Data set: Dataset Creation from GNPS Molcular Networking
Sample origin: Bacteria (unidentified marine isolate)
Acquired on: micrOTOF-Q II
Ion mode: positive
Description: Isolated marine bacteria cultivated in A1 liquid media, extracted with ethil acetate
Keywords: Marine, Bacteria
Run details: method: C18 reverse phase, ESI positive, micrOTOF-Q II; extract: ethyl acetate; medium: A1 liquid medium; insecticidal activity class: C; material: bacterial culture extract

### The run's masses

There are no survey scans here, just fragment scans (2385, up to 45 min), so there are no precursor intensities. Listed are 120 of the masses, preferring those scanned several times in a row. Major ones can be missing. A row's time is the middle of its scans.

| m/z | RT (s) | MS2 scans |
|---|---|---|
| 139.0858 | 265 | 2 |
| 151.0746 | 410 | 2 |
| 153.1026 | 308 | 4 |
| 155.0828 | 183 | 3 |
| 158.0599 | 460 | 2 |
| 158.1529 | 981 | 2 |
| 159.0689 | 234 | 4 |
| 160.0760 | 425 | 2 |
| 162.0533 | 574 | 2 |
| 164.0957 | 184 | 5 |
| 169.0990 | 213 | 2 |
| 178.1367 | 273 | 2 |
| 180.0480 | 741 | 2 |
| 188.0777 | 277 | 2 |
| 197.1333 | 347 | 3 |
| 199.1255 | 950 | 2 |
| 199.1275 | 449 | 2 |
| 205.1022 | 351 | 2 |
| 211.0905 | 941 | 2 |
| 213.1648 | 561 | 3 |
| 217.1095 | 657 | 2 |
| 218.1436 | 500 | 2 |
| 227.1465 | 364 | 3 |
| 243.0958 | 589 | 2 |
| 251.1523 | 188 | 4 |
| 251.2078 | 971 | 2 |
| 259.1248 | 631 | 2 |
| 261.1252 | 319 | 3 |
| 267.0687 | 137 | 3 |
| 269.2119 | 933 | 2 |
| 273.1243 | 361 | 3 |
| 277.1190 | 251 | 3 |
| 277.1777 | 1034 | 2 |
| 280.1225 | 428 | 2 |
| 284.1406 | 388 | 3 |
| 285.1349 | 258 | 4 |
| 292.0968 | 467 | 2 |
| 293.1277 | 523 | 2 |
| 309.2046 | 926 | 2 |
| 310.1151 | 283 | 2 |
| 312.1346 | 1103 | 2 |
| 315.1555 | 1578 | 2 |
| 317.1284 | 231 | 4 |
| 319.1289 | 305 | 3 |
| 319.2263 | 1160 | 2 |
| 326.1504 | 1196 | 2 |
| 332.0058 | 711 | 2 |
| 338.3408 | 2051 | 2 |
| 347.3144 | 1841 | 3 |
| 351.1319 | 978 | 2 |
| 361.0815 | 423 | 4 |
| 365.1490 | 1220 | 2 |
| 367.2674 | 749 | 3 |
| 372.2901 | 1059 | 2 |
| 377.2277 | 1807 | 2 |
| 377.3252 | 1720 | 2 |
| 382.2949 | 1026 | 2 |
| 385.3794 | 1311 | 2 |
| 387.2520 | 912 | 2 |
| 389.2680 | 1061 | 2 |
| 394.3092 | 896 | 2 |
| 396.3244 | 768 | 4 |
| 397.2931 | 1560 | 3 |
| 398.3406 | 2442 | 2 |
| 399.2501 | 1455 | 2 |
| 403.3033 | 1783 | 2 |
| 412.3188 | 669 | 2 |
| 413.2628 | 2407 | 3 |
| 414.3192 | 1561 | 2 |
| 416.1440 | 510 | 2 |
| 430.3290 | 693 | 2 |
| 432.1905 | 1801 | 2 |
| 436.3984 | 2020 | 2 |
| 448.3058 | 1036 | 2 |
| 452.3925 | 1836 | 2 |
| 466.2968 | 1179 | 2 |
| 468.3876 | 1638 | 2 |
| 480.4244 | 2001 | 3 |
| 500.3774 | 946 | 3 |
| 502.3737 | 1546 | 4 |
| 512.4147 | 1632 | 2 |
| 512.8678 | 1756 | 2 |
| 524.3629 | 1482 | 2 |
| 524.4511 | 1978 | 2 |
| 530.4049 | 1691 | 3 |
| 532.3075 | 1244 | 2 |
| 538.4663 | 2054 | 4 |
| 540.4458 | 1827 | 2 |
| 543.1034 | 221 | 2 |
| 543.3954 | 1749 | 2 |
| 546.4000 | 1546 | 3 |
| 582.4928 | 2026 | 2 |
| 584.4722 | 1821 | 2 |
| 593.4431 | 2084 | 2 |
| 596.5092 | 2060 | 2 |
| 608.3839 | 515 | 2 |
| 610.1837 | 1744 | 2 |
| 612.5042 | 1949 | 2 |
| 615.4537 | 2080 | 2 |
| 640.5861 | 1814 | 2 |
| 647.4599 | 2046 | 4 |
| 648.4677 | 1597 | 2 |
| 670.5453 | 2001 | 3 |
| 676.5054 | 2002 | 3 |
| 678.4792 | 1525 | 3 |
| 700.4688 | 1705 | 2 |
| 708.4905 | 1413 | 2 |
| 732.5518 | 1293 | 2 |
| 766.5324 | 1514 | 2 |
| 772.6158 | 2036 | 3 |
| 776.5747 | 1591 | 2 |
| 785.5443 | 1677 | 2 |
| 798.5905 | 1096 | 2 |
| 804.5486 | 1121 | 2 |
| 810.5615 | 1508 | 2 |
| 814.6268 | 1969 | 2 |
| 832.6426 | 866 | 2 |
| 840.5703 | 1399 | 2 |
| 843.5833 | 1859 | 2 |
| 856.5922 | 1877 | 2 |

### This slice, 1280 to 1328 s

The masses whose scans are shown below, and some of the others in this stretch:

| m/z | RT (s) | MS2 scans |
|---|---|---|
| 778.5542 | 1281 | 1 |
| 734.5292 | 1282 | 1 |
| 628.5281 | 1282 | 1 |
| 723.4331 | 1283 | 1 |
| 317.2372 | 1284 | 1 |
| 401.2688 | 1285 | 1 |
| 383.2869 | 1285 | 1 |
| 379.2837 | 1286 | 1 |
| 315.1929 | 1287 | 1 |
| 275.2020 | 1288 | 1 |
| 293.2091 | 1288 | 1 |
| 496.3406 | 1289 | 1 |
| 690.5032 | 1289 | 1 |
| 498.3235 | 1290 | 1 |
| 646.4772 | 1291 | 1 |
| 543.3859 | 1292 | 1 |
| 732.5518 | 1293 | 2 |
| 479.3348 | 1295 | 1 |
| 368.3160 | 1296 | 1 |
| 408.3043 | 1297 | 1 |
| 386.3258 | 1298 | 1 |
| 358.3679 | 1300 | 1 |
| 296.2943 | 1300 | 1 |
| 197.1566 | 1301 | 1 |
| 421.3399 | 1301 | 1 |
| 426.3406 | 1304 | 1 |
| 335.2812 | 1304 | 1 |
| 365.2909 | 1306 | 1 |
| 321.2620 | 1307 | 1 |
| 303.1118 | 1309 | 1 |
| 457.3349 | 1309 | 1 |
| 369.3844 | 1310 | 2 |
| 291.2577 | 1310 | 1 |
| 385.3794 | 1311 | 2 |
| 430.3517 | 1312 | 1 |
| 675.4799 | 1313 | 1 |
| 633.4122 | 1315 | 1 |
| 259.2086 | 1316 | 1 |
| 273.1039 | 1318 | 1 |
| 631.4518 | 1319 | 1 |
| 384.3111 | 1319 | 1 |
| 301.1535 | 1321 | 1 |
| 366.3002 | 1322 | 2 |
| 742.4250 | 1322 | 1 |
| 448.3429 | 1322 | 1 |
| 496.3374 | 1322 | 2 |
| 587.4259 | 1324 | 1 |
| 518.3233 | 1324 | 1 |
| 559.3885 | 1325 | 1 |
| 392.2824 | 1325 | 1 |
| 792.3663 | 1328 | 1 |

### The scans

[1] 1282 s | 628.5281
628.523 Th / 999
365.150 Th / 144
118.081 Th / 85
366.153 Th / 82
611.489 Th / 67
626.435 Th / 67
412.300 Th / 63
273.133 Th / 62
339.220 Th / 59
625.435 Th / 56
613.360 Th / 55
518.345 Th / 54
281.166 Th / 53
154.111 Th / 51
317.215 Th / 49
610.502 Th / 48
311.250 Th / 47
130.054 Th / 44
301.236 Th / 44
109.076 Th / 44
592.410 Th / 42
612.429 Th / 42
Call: By mass alone: 109.076 C6H9N2+. Formula: undetermined. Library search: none.

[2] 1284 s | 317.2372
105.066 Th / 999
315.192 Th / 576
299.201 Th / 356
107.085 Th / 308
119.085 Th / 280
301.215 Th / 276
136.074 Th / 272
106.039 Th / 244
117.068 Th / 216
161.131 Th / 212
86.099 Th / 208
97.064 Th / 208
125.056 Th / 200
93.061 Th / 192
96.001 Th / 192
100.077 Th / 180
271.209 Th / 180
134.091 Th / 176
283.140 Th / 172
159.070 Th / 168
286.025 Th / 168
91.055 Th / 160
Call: By mass alone: 107.085 C8H11+. Formula: undetermined. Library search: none.

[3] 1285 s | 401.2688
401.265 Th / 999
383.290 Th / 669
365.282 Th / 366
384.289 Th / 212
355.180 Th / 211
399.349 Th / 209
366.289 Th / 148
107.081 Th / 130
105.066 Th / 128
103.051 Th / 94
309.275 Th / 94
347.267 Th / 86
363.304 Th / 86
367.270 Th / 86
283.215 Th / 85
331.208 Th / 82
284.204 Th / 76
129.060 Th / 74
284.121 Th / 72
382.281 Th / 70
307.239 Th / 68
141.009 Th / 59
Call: Ion formula probably C23H38NaO4+. Another ion of the same compound would help confirm this. Some main peaks are unassigned, so the spectrum may be mixed.

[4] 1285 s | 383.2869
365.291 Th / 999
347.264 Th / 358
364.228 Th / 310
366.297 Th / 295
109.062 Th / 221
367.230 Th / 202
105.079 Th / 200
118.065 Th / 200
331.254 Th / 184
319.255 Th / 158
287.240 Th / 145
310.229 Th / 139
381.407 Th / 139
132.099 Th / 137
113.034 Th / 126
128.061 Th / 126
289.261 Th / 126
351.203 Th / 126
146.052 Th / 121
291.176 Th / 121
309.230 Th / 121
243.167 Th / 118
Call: Precursor loses 2 H2O to 347.264. By mass alone: 118.065 C8H8N+, 113.034 C4H5N2O2+. Formula: undetermined. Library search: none.

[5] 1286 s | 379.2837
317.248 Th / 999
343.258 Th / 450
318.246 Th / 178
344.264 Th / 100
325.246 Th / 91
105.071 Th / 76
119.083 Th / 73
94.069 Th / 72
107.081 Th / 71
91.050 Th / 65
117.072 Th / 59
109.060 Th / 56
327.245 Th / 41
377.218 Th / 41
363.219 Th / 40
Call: C23H39O4+; most likely C23H38O4 as [M+H]+. No structure assigned.
Annotated peaks:
- m/z 317.248 C21H33O2+ loss of C2H6O2

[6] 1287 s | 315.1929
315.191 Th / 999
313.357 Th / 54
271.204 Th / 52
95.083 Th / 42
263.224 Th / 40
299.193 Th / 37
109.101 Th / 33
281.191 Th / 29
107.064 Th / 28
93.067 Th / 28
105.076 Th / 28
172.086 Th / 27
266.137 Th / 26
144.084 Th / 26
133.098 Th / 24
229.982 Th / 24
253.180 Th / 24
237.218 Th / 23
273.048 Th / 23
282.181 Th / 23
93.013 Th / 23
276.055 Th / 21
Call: Ion formula probably C18H28NaO3+.

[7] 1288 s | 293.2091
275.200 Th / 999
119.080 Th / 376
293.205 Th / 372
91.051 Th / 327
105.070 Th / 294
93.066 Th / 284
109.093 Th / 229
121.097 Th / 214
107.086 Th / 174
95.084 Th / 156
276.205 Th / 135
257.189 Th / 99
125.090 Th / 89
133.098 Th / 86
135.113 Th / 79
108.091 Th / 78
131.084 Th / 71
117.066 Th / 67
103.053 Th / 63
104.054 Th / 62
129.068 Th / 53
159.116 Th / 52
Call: Ion formula probably C18H29O3+.
Annotated peaks:
- m/z 95.084 C7H11+ loss of C11H18O3
- m/z 103.053 C8H7+ loss of C10H22O3
- m/z 105.070 C8H9+ loss of C10H20O3
- m/z 107.086 C8H11+ loss of C10H18O3
- m/z 131.084 C10H11+ loss of C8H18O3
- m/z 159.116 C12H15+ loss of C6H14O3
- m/z 257.189 C18H25O+ loss of 2 H2O
- m/z 275.200 C18H27O2+ loss of H2O

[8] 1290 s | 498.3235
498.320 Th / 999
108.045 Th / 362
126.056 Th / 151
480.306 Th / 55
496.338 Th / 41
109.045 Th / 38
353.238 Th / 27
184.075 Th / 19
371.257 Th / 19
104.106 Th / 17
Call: By mass alone: 126.056 C6H8NO2+, 108.045 C6H6NO+. Formula: undetermined. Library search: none.

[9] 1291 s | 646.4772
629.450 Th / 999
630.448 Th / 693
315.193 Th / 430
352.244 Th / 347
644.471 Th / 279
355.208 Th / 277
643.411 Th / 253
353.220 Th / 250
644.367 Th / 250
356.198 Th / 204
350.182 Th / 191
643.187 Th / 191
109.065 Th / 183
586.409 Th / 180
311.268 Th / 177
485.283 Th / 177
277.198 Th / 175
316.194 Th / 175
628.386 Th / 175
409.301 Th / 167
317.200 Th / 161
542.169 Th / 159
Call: Precursor loses NH3 to 629.450. By mass alone: 109.065 C7H9O+. Ranked ion formulas (unconfirmed): C37H64N3O6+, score 0.30. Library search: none.

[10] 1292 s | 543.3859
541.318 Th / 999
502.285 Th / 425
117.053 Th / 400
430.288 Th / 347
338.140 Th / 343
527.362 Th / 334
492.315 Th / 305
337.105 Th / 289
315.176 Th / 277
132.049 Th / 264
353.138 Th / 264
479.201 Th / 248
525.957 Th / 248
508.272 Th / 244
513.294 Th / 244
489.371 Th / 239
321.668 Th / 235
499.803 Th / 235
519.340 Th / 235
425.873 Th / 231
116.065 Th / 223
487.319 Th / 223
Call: Precursor loses C4H8 to 487.319. By mass alone: 117.053 C5H9O3+. Formula: undetermined. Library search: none.

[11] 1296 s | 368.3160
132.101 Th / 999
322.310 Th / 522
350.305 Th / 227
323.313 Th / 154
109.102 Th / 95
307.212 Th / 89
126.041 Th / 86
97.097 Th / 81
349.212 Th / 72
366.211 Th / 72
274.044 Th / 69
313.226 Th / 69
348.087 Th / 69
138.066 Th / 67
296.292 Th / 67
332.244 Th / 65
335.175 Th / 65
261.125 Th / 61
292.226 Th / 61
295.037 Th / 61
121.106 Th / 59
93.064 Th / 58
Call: Precursor loses H2O to 350.305, CH2O2 to 322.310. Ranked ion formulas (unconfirmed): C22H42NO3+, score 0.95. If right, neutral C22H41NO3, [M+H]+. If C22H42NO3+: fragment formulas: 350.305 C22H40NO2+, 322.310 C21H40NO+, 296.292 C19H38NO+, 132.101 C6H14NO2+. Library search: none.

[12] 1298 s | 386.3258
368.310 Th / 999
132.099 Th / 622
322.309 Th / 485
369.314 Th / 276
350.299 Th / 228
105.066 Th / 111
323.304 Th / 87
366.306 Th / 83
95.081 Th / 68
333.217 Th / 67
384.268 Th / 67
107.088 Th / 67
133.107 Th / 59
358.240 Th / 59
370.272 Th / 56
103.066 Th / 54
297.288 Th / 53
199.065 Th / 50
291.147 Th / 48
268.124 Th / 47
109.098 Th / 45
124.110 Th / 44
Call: Ion formula probably C22H44NO4+. Another ion of the same compound would help confirm this.

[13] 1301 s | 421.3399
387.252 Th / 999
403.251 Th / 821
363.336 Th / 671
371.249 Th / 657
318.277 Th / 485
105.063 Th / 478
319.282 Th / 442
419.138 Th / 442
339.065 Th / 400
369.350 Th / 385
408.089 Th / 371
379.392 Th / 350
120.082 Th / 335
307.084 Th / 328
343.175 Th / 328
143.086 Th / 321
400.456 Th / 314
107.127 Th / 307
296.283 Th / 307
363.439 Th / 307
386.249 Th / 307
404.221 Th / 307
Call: Ion formula probably C23H46N2NaO3+. Another ion of the same compound would help confirm this.

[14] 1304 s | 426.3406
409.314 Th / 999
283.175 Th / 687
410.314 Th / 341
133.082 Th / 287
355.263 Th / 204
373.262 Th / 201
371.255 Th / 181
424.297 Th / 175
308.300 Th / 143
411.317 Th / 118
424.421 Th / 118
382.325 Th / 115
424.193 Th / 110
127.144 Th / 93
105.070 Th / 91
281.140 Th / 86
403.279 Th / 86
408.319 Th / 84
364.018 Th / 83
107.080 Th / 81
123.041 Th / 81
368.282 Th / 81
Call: Precursor loses NH3 to 409.314. By mass alone: 107.080 C3H11N2O2+, 105.070 C8H9+. Formula: undetermined. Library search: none.

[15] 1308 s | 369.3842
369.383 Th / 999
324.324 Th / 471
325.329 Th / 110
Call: [M+H]+ of C23H48N2O; probably Stearamidopropyl dimethylamine, CCCCCCCCCCCCCCCCCC(=O)NCCCN(C)C or a near isomer.
Annotated peaks:
- m/z 324.324 C21H42NO+ loss of C2H7N
- m/z 369.383 C23H49N2O+ (precursor)

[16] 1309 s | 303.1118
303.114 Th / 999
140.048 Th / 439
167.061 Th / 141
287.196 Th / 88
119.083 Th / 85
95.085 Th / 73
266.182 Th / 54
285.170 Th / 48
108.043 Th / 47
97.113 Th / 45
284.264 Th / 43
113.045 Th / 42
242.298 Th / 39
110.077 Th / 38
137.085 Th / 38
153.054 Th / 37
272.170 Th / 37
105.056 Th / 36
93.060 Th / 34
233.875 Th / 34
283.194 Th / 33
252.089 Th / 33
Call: By mass alone: 95.085 C7H11+. Formula: undetermined. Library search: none.

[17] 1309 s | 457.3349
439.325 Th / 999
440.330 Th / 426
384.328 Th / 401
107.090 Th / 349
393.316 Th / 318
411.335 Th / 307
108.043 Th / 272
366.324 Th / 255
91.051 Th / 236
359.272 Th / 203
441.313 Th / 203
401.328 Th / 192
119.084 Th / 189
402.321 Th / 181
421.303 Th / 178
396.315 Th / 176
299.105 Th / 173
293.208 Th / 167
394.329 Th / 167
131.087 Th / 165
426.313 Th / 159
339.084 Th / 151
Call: Precursor loses CH2O2 + H2O to 393.316. Formula: undetermined. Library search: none.

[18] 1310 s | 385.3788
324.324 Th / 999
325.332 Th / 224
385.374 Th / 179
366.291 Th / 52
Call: C23H49N2O2+; most likely C23H48N2O2 as [M+H]+. No structure assigned.
Annotated peaks:
- m/z 324.324 C21H42NO+ loss of C2H7NO
- m/z 385.374 C23H49N2O2+ (precursor)
Chance of each structure for C23H48N2O2 [M+H]+:
- N,N-dimethyl-3-(octadecanoylamino)propan-1-amine oxide, CCCCCCCCCCCCCCCCCC(=O)NCCC[N+](C)(C)[O-] 20%
- not listed 80%

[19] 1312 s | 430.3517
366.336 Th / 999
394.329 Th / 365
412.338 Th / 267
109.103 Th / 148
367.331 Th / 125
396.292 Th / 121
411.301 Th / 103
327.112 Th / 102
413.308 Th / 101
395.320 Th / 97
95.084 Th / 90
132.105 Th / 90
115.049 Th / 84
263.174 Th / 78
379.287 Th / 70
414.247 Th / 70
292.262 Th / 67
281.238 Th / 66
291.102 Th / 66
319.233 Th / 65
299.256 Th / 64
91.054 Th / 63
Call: Ion formula probably C24H48NO5+.
Annotated peaks:
- m/z 91.054 C7H7+
- m/z 95.084 C7H11+
- m/z 299.256 C18H35O3+ loss of C6H13NO2
- m/z 366.336 C23H44NO2+ loss of CH2O2 + H2O
- m/z 394.329 C24H44NO3+ loss of 2 H2O
- m/z 412.338 C24H46NO4+ loss of H2O

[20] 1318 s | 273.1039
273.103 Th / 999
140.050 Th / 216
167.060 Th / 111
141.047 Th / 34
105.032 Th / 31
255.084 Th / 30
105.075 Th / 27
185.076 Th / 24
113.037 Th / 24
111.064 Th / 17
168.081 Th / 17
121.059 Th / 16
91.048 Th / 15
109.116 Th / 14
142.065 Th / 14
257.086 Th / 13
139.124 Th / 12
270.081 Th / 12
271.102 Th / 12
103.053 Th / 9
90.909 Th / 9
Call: C18H13N2O+; most likely C18H12N2O as [M+H]+. No structure assigned. This scan alone may not settle the call.
Annotated peaks:
- m/z 103.053 C8H7+ loss of C10H6N2O
- m/z 105.032 C7H5O+ loss of C11H8N2
- m/z 140.050 C10H6N+ loss of C8H7NO
- m/z 142.065 C10H8N+ loss of C8H5NO
- m/z 167.060 C11H7N2+ loss of C7H6O
- m/z 168.081 C12H10N+ loss of C6H3NO
- m/z 273.103 C18H13N2O+ (precursor)
Chance of each structure for C18H12N2O [M+H]+:
- phenyl(9H-pyrido[3,4-b]indol-1-yl)methanone, O=C(c1ccccc1)c1nccc2c1[nH]c1ccccc12 10%
- not listed 90%

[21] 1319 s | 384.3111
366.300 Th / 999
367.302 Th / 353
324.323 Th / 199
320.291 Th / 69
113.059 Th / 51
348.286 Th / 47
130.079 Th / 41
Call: Ion formula probably C22H42NO4+. Another ion of the same compound would help confirm this.
Annotated peaks:
- m/z 113.059 C6H9O2+
- m/z 348.286 C22H38NO2+ loss of 2 H2O
- m/z 366.300 C22H40NO3+ loss of H2O

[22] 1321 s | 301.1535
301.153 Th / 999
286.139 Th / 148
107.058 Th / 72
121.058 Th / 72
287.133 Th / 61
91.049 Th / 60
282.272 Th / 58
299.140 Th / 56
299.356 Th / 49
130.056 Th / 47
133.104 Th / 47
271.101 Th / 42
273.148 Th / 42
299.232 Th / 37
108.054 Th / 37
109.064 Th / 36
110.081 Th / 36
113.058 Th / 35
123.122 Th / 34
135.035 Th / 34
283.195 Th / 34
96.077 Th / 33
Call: Formula: undetermined. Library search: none.

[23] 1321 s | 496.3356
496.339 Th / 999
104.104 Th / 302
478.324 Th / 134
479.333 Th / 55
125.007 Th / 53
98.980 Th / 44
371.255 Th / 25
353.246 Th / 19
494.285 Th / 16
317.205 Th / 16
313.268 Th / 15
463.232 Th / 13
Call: Composition C24H51NO7P+; not identified further. This scan alone may not settle the call.

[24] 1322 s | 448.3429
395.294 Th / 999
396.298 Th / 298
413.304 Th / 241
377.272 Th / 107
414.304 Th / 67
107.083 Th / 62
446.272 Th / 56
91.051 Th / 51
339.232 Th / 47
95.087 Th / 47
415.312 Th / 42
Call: Composition C27H46NO4+; not identified further. Likely class: Steroids and steroid derivatives.
Annotated peaks:
- m/z 395.294 C27H39O2+ loss of 2 H2O + NH3
- m/z 413.304 C27H41O3+ loss of H2O + NH3

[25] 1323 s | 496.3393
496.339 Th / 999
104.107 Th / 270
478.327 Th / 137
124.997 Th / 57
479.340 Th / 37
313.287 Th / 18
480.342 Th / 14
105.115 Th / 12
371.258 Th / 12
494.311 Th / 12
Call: Composition C24H51NO7P+; not identified further. Likely class: Glycerophospholipids.
Annotated peaks:
- m/z 104.107 C5H14NO+
- m/z 313.287 C23H37+
- m/z 478.327 C24H49NO6P+ loss of H2O
- m/z 496.339 C24H51NO7P+ (precursor)

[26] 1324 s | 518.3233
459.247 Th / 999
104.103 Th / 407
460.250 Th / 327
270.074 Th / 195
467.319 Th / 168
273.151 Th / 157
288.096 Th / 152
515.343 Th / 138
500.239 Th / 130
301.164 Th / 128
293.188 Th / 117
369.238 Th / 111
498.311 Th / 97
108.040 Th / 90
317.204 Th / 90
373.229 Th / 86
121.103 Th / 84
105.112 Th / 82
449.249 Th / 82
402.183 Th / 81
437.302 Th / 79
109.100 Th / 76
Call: Probably LPC 16:0, C24H50NO7P, as [M+Na]+.

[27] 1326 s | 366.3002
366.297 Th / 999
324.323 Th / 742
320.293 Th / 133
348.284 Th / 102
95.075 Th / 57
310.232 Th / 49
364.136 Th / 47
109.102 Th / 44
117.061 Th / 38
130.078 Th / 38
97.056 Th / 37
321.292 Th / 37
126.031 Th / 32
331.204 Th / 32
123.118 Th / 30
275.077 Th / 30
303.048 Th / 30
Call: Ion formula probably C22H40NO3+.

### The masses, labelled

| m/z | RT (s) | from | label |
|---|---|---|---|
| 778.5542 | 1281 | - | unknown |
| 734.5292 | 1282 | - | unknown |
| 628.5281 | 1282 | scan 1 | unknown |
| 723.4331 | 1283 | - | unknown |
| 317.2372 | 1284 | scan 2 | unknown |
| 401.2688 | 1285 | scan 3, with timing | probably [M+Na]+ of the molecule that gives 379.2837 (C23H38O4) |
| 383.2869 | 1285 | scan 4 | unknown |
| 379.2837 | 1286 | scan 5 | probably C23H38O4 [M+H]+ |
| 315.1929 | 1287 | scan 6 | tentatively C18H28NaO3+ |
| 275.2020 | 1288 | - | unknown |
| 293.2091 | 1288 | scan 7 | tentatively C18H29O3+ |
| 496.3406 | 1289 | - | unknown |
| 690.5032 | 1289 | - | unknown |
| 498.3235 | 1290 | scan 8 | unknown |
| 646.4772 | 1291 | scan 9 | unknown |
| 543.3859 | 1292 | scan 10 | unknown |
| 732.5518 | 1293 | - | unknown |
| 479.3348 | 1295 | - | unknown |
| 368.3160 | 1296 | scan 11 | unknown |
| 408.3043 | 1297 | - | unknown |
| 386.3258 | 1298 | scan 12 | tentatively C22H44NO4+ |
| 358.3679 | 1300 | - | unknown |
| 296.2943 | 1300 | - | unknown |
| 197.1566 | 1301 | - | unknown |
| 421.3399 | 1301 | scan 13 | tentatively C23H46N2NaO3+ |
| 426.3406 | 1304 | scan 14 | unknown |
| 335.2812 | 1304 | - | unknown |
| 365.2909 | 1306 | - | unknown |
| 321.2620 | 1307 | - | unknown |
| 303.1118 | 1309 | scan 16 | unknown |
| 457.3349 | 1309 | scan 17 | unknown |
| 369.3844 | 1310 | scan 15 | likely Stearamidopropyl dimethylamine or an isomer, C23H48N2O [M+H]+, usually a lab contaminant |
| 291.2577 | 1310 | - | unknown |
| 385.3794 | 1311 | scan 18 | probably C23H48N2O2 [M+H]+ |
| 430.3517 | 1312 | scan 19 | tentatively C24H48NO5+ |
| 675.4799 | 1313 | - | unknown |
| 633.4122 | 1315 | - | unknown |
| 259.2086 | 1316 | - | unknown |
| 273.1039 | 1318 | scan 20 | probably C18H12N2O [M+H]+ |
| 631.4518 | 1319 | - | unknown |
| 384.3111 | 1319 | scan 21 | tentatively C22H42NO4+ |
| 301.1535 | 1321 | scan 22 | unknown |
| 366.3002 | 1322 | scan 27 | tentatively C22H40NO3+ |
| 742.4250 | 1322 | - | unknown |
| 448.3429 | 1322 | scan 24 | C27H46NO4+ |
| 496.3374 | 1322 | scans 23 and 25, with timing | probably [M+H]+ of the molecule that gives 518.3233 (likely LPC 16:0) |
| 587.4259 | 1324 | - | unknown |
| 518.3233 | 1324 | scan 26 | likely LPC 16:0, C24H50NO7P [M+Na]+ |
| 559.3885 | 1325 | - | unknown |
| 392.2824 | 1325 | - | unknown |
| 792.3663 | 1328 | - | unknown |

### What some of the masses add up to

- At 1286 s, 2 masses probably come from one molecule, C23H38O4: 379.2837 [M+H]+ and 401.2688 [M+Na]+.
- At 1324 s, 2 masses probably come from one molecule, likely LPC 16:0 (C24H50NO7P): 518.3233 [M+Na]+ and 496.3374 [M+H]+.